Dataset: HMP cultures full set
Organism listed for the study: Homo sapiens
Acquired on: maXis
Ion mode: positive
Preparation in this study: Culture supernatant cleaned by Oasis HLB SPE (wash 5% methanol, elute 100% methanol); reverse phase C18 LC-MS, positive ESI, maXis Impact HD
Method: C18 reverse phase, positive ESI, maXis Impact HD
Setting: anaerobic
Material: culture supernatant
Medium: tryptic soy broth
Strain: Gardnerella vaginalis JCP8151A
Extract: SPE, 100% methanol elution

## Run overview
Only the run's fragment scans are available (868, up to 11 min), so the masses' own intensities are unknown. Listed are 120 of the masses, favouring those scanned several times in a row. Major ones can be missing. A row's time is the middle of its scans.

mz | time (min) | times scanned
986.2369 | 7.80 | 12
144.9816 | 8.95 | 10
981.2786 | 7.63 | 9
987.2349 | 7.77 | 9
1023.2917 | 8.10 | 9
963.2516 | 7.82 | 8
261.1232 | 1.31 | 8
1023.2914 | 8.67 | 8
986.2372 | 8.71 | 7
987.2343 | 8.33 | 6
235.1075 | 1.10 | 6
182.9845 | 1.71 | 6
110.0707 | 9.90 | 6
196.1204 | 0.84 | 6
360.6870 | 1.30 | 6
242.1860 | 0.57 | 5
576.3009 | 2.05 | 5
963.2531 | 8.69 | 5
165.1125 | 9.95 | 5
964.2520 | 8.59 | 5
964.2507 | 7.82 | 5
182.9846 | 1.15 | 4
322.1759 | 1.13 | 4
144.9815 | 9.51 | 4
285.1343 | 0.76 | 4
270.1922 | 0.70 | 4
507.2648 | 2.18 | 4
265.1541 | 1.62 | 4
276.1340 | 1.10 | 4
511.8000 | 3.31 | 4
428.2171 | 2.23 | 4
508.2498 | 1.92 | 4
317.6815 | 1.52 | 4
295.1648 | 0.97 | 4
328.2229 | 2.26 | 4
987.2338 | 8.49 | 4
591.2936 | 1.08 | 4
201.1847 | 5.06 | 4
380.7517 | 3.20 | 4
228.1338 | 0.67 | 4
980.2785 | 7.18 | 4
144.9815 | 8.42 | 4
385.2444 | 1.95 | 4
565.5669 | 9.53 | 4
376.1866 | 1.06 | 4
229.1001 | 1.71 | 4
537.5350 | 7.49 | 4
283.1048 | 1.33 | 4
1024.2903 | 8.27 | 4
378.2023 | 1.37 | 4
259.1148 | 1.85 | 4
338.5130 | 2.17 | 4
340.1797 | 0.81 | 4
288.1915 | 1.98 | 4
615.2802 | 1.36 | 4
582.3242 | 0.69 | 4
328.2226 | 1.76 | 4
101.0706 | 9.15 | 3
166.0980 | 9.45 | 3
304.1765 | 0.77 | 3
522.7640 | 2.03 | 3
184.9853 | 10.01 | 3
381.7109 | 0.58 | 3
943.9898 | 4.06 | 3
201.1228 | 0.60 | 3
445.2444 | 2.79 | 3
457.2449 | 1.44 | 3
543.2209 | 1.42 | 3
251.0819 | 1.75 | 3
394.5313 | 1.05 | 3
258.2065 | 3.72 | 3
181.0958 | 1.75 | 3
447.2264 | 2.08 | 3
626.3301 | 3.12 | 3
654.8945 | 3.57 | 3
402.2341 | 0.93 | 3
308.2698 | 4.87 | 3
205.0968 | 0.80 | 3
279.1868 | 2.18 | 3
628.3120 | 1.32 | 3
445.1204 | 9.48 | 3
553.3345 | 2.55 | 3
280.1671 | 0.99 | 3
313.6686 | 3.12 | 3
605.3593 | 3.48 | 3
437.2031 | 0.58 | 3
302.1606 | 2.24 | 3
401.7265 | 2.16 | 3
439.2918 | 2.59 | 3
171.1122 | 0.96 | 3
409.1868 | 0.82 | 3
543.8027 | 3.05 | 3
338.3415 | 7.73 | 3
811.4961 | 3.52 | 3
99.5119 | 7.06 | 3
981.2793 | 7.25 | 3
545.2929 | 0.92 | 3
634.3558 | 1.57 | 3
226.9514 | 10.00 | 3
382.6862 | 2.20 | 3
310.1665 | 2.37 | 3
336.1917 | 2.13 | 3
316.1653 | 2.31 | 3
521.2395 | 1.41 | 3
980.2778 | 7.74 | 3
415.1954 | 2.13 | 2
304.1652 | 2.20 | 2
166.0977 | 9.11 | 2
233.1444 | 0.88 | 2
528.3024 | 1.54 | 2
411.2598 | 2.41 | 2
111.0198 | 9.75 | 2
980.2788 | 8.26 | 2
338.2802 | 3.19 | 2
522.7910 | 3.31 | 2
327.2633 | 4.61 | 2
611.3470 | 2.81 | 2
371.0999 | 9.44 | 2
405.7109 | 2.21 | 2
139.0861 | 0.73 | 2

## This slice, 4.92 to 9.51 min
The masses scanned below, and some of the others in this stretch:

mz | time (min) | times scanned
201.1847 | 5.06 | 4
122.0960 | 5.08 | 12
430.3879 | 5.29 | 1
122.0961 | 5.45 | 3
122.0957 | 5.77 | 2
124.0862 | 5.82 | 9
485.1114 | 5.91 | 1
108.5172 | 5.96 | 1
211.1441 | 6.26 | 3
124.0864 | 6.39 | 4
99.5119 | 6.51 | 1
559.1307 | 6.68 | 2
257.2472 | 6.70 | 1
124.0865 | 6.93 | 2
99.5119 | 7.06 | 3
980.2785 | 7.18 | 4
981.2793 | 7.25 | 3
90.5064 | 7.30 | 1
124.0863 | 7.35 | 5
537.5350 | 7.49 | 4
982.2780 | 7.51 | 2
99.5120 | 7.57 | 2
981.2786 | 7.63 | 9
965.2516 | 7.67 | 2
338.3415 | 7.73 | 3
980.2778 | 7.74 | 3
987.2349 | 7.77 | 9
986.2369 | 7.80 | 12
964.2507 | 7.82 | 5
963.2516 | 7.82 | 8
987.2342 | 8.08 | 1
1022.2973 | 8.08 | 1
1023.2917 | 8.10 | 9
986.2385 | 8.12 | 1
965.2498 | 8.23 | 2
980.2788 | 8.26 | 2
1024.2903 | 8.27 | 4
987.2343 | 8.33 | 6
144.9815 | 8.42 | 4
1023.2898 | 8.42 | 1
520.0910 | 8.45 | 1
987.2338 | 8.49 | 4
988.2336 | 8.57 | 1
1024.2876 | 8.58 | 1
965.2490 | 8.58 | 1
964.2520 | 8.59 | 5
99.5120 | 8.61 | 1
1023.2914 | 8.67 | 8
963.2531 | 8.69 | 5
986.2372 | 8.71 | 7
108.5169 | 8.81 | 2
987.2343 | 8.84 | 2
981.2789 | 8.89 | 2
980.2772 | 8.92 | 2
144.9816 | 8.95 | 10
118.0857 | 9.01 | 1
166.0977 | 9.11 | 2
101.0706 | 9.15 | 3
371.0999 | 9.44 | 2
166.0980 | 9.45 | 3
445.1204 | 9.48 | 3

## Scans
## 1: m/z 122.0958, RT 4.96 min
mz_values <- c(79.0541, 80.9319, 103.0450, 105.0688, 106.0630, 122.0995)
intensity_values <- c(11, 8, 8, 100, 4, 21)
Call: Composition C8H12N+; not identified further.
Peak assignments: 105.0688 C8H9+ loss of NH3 | 79.0541 C6H7+ loss of C2H5N

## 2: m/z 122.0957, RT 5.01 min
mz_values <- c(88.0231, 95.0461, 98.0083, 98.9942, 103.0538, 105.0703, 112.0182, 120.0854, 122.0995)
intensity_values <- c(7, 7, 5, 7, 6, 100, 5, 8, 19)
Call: Composition C8H12N+; not identified further. Class: Benzene and substituted derivatives. This scan alone may not settle the call.
Peak assignments: 105.0703 C8H9+ loss of NH3

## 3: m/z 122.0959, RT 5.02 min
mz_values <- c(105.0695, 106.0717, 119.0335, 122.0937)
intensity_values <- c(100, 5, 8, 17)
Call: Composition C8H12N+; not identified further. Class: Benzene and substituted derivatives.
Peak assignments: 105.0695 C8H9+ loss of NH3

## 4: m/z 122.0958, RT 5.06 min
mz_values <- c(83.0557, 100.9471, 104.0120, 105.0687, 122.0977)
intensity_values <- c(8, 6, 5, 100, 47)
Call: Composition C8H12N+; not identified further.
Peak assignments: 105.0687 C8H9+ loss of NH3

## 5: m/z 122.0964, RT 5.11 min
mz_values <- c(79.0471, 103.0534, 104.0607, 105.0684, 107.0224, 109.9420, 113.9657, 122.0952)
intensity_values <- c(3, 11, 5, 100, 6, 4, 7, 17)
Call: Composition C8H12N+; not identified further. Class: Benzene and substituted derivatives.
Peak assignments: 122.0952 precursor | 105.0684 C8H9+ loss of NH3

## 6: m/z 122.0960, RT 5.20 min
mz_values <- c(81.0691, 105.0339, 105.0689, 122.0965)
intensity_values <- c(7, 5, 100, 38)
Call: Composition C8H12N+; not identified further.
Peak assignments: 122.0965 precursor | 105.0689 C8H9+ loss of NH3 | 81.0691 C6H9+ loss of C2H3N

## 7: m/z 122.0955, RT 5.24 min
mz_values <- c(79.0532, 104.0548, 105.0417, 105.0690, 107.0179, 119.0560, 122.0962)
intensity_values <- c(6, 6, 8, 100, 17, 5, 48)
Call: Composition C8H12N+; not identified further.
Peak assignments: 122.0962 precursor | 105.0690 C8H9+ loss of NH3 | 79.0532 C6H7+ loss of C2H5N

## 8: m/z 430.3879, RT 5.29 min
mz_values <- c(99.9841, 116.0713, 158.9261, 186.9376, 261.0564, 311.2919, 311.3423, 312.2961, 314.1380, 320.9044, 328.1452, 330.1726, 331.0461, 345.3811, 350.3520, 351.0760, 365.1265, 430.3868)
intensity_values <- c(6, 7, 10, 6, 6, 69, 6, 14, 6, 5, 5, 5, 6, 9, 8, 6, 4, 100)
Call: Tentative composition C25H52NO4+.
Peak assignments: 430.3868 precursor | 311.2919 C20H39O2+ loss of C5H13NO2 | 116.0713 C5H10NO2+

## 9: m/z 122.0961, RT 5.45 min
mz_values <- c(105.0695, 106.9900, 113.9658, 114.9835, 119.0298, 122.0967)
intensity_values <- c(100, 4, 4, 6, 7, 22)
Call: Composition C8H12N+; not identified further. Class: Benzene and substituted derivatives.
Peak assignments: 122.0967 precursor | 105.0695 C8H9+ loss of NH3

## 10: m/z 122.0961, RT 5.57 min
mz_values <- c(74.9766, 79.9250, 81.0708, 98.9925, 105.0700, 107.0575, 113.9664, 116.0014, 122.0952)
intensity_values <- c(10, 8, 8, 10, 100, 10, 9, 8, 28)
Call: Composition C8H12N+; not identified further.
Peak assignments: 122.0952 precursor | 105.0700 C8H9+ loss of NH3

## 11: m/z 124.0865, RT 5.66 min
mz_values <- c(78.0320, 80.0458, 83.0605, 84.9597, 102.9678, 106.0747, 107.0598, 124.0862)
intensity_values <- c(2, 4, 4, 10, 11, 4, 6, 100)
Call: Composition C6H10N3+; not identified further.

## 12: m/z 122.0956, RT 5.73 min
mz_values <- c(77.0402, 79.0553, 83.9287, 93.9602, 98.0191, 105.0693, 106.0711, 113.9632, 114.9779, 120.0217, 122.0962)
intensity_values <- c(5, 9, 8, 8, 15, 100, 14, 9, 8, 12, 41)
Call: Composition C8H12N+; not identified further. Class: Benzene and substituted derivatives. This scan alone may not settle the call.
Peak assignments: 122.0962 precursor | 105.0693 C8H9+ loss of NH3

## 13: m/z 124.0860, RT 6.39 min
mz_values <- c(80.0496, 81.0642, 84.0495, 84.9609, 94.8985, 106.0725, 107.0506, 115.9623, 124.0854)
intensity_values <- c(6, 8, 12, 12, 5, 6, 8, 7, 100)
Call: Tentative composition C6H10N3+. This scan alone may not settle the call.

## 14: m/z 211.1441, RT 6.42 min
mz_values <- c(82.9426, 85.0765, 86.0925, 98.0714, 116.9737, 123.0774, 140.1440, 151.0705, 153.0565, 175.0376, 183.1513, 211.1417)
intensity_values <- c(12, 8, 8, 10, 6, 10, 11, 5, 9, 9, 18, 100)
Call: Likely formula C11H18N2O2 ([M+H]+, ion C11H19N2O2+).

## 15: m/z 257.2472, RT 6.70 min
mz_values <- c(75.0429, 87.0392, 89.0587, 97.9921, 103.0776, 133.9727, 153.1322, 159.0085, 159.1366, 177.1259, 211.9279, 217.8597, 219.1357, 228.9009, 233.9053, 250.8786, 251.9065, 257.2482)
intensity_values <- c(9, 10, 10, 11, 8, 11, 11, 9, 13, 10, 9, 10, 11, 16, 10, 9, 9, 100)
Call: Likely formula C16H32O2 ([M+H]+, ion C16H33O2+).

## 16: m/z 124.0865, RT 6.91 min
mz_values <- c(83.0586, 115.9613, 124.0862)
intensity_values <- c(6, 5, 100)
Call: Composition C6H10N3+; not identified further. This scan alone may not settle the call.

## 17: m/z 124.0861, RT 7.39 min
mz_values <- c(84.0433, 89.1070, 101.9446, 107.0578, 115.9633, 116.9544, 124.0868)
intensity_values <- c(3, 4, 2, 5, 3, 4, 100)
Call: Composition C6H10N3+; not identified further. This scan alone may not settle the call.

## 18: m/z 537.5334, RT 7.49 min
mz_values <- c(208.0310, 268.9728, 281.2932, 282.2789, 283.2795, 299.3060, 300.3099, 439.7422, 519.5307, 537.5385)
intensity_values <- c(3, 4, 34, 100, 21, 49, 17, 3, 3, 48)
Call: Tentatively N-[2-(hexadecanoylamino)ethyl]hexadecanamide, CCCCCCCCCCCCCCCC(=O)NCCNC(=O)CCCCCCCCCCCCCCC or a related isomer (C34H68N2O2, [M+H]+). Class: Fatty Acyls.
Peak assignments: 537.5385 precursor | 299.3060 C18H39N2O+ | 282.2789 C18H36NO+ | 281.2932 C18H37N2+

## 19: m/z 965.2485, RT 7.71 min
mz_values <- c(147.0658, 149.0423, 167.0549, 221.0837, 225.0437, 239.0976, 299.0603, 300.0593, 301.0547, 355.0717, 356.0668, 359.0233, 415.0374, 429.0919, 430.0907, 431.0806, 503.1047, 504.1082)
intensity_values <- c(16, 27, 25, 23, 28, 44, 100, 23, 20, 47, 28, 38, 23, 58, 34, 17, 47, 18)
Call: Reads as siloxane background ion.

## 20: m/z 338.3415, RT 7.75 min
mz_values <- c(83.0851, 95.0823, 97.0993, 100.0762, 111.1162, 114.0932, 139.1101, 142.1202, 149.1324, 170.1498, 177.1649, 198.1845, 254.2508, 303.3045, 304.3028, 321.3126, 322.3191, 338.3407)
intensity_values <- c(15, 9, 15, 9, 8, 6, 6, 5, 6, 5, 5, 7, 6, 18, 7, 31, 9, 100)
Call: Likely formula C22H43NO ([M+H]+, ion C22H44NO+). Class: Fatty Acyls.
Peak assignments: 338.3407 precursor | 321.3126 C22H41O+ loss of NH3 | 303.3045 C22H39+ loss of H2O + NH3 | 198.1845 C12H24NO+ loss of C10H20 | 149.1324 C11H17+ | 139.1101 C9H15O+ loss of C13H29N | 111.1162 C8H15+ | 100.0762 C5H10NO+ | 83.0851 C6H11+

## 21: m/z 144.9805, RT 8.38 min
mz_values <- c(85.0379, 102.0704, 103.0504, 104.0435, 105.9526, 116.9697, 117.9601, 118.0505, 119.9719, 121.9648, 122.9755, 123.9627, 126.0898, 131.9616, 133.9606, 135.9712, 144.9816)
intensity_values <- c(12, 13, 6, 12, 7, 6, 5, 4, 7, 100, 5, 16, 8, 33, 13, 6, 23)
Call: Reads as inorganic or metal-containing ion.

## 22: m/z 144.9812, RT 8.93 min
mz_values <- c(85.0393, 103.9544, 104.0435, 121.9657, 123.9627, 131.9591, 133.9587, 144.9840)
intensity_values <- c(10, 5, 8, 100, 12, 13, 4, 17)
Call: Reads as inorganic or metal-containing ion.

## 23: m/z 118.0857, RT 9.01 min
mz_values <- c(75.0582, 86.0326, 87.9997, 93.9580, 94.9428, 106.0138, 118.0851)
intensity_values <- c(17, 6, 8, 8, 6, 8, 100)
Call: Tentative composition C5H12NO2+.

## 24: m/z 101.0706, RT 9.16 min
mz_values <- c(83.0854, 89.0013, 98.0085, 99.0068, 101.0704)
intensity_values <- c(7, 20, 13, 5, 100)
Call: Tentative composition C4H9N2O+. This scan alone may not settle the call.

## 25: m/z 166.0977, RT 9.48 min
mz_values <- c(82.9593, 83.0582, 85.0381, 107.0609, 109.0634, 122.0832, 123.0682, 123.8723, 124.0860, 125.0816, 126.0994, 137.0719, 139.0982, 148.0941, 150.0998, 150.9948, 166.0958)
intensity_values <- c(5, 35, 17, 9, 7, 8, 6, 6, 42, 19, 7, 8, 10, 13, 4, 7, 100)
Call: Tentative composition C8H12N3O+. This scan alone may not settle the call.

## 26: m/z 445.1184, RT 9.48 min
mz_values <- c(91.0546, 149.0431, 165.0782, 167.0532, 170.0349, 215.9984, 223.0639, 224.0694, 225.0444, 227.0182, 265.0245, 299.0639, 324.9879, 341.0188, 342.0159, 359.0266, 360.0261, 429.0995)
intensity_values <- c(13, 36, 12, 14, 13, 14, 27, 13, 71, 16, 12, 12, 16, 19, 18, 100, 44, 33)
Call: Reads as siloxane background ion. This scan alone may not settle the call.

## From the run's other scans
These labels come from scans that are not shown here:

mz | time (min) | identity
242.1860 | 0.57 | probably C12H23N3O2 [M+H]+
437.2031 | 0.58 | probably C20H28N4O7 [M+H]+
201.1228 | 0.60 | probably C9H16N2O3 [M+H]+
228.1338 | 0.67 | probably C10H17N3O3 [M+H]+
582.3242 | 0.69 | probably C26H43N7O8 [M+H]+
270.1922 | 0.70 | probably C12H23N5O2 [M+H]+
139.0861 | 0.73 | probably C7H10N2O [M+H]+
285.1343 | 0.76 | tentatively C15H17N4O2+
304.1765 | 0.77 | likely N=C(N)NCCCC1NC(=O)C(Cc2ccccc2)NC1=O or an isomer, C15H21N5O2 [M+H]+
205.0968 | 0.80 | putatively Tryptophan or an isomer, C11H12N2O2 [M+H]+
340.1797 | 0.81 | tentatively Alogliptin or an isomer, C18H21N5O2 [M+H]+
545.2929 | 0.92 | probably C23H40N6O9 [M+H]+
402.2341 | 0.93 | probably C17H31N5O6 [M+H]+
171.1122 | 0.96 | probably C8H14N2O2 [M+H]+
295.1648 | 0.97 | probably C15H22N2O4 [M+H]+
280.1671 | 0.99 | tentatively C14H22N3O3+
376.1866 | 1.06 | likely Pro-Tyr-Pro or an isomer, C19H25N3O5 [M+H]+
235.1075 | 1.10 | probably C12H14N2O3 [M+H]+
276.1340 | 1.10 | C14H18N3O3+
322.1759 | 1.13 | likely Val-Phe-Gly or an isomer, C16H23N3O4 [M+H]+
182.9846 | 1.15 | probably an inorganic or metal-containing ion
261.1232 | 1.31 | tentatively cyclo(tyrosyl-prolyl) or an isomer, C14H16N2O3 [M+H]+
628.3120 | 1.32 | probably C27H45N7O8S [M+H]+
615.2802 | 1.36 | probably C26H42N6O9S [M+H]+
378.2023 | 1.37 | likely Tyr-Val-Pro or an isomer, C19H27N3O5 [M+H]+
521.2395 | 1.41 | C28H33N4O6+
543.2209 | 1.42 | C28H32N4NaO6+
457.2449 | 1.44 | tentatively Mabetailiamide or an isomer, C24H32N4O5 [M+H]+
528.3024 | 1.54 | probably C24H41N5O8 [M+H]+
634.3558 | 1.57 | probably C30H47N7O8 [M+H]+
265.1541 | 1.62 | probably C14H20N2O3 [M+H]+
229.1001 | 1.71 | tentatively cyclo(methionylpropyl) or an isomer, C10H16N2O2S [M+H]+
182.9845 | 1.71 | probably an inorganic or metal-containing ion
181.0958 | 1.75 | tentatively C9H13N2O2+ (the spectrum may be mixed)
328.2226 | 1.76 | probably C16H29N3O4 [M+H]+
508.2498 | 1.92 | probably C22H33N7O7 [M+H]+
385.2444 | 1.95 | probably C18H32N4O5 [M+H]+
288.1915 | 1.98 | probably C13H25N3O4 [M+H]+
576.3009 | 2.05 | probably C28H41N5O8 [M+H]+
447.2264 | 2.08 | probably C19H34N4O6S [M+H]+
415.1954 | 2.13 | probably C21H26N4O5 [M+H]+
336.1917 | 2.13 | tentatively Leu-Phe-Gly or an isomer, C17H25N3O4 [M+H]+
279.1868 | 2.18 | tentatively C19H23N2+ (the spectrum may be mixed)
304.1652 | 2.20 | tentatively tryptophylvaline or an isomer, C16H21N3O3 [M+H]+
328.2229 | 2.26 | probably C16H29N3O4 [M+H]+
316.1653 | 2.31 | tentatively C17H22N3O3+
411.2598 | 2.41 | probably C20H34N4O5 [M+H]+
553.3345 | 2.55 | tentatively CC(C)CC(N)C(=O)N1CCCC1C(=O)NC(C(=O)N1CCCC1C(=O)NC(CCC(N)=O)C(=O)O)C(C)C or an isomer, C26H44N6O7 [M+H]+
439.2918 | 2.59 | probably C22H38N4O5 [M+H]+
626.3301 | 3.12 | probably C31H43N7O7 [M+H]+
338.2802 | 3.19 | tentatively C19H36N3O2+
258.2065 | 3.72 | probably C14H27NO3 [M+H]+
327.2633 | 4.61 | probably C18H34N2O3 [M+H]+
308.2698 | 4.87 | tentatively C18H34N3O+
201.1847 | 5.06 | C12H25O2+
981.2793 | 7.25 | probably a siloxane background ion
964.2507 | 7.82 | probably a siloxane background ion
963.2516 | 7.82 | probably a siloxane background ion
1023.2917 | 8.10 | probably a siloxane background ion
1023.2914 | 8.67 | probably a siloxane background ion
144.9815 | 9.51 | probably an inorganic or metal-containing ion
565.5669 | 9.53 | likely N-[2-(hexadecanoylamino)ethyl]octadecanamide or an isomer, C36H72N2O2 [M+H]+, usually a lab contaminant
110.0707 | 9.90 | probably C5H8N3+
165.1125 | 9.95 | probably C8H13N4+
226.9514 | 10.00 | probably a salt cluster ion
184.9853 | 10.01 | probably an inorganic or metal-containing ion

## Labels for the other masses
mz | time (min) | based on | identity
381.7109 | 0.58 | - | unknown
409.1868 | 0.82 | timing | probably [2M+H]+ of the molecule that gives 205.0968 (putatively Tryptophan or an isomer)
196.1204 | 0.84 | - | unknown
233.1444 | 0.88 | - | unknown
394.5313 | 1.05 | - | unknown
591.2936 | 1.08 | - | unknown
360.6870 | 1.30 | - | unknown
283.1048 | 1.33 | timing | probably [M+Na]+ of the molecule that gives 261.1232 (tentatively cyclo(tyrosyl-prolyl) or an isomer)
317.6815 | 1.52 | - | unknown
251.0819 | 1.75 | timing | probably [M+Na]+ of the molecule that gives 229.1001 (tentatively cyclo(methionylpropyl) or an isomer)
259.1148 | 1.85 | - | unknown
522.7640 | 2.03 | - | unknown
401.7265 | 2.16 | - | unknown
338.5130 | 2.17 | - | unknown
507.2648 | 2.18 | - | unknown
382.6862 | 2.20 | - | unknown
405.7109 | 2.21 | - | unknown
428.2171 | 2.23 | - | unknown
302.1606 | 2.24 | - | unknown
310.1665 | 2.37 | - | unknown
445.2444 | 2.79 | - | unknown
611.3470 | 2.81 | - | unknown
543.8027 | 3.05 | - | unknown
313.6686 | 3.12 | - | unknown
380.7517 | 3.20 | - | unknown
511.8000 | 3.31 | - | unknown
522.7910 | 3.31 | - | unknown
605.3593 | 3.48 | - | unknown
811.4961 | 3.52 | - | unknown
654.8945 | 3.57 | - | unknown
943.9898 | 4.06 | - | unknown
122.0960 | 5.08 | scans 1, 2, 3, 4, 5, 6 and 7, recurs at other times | C8H12N+ (perhaps background, or a peak's tail)
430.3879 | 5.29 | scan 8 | tentatively C25H52NO4+
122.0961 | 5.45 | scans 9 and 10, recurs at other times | C8H12N+ (perhaps background, or a peak's tail)
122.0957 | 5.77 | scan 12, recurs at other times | probably C8H12N+ (perhaps background, or a peak's tail)
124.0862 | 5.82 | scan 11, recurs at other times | probably C6H10N3+ (perhaps background, or a peak's tail)
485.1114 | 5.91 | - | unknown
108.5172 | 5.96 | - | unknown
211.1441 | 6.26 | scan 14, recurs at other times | probably C11H18N2O2 [M+H]+ (perhaps background, or a peak's tail)
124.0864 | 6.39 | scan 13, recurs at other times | tentatively C6H10N3+ (perhaps background, or a peak's tail)
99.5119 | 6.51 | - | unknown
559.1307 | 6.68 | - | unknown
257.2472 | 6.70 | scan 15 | probably C16H32O2 [M+H]+
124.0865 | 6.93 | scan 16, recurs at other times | probably C6H10N3+ (perhaps background, or a peak's tail)
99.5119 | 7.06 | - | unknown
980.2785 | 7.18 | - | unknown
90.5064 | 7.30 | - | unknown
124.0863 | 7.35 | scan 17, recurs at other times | probably C6H10N3+ (perhaps background, or a peak's tail)
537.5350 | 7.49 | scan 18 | tentatively N-[2-(hexadecanoylamino)ethyl]hexadecanamide or an isomer, C34H68N2O2 [M+H]+, usually a lab contaminant
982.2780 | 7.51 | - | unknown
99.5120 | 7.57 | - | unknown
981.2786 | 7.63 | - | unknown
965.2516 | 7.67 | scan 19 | probably a siloxane background ion
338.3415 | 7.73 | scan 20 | probably C22H43NO [M+H]+
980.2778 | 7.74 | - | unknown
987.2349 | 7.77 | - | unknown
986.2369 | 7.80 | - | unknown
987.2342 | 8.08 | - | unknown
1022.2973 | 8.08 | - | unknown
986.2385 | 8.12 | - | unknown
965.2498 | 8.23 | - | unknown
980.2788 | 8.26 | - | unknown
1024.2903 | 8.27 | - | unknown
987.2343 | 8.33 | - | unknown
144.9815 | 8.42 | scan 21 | probably an inorganic or metal-containing ion
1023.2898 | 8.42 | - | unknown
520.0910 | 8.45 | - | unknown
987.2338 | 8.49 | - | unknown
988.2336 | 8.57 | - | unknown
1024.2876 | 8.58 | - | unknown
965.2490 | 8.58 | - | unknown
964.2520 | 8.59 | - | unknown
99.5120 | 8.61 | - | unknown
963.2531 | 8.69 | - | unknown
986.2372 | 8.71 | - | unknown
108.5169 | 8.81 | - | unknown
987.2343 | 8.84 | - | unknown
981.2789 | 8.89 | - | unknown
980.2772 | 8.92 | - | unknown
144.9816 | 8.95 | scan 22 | probably an inorganic or metal-containing ion
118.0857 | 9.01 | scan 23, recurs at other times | tentatively C5H12NO2+ (perhaps background, or a peak's tail)
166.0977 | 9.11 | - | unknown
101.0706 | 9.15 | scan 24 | tentatively C4H9N2O+
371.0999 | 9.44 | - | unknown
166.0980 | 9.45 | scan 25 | tentatively C8H12N3O+
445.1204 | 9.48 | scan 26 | probably a siloxane background ion
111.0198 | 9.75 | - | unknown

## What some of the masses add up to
- At 0.80 min, 2 masses probably come from one molecule, putatively Tryptophan or an isomer (C11H12N2O2): 205.0968 [M+H]+ and 409.1868 [2M+H]+.
- At 1.31 min, 2 masses probably come from one molecule, tentatively cyclo(tyrosyl-prolyl) or an isomer (C14H16N2O3): 261.1232 [M+H]+ and 283.1048 [M+Na]+.
- At 1.71 min, 2 masses probably come from one molecule, tentatively cyclo(methionylpropyl) or an isomer (C10H16N2O2S): 229.1001 [M+H]+ and 251.0819 [M+Na]+.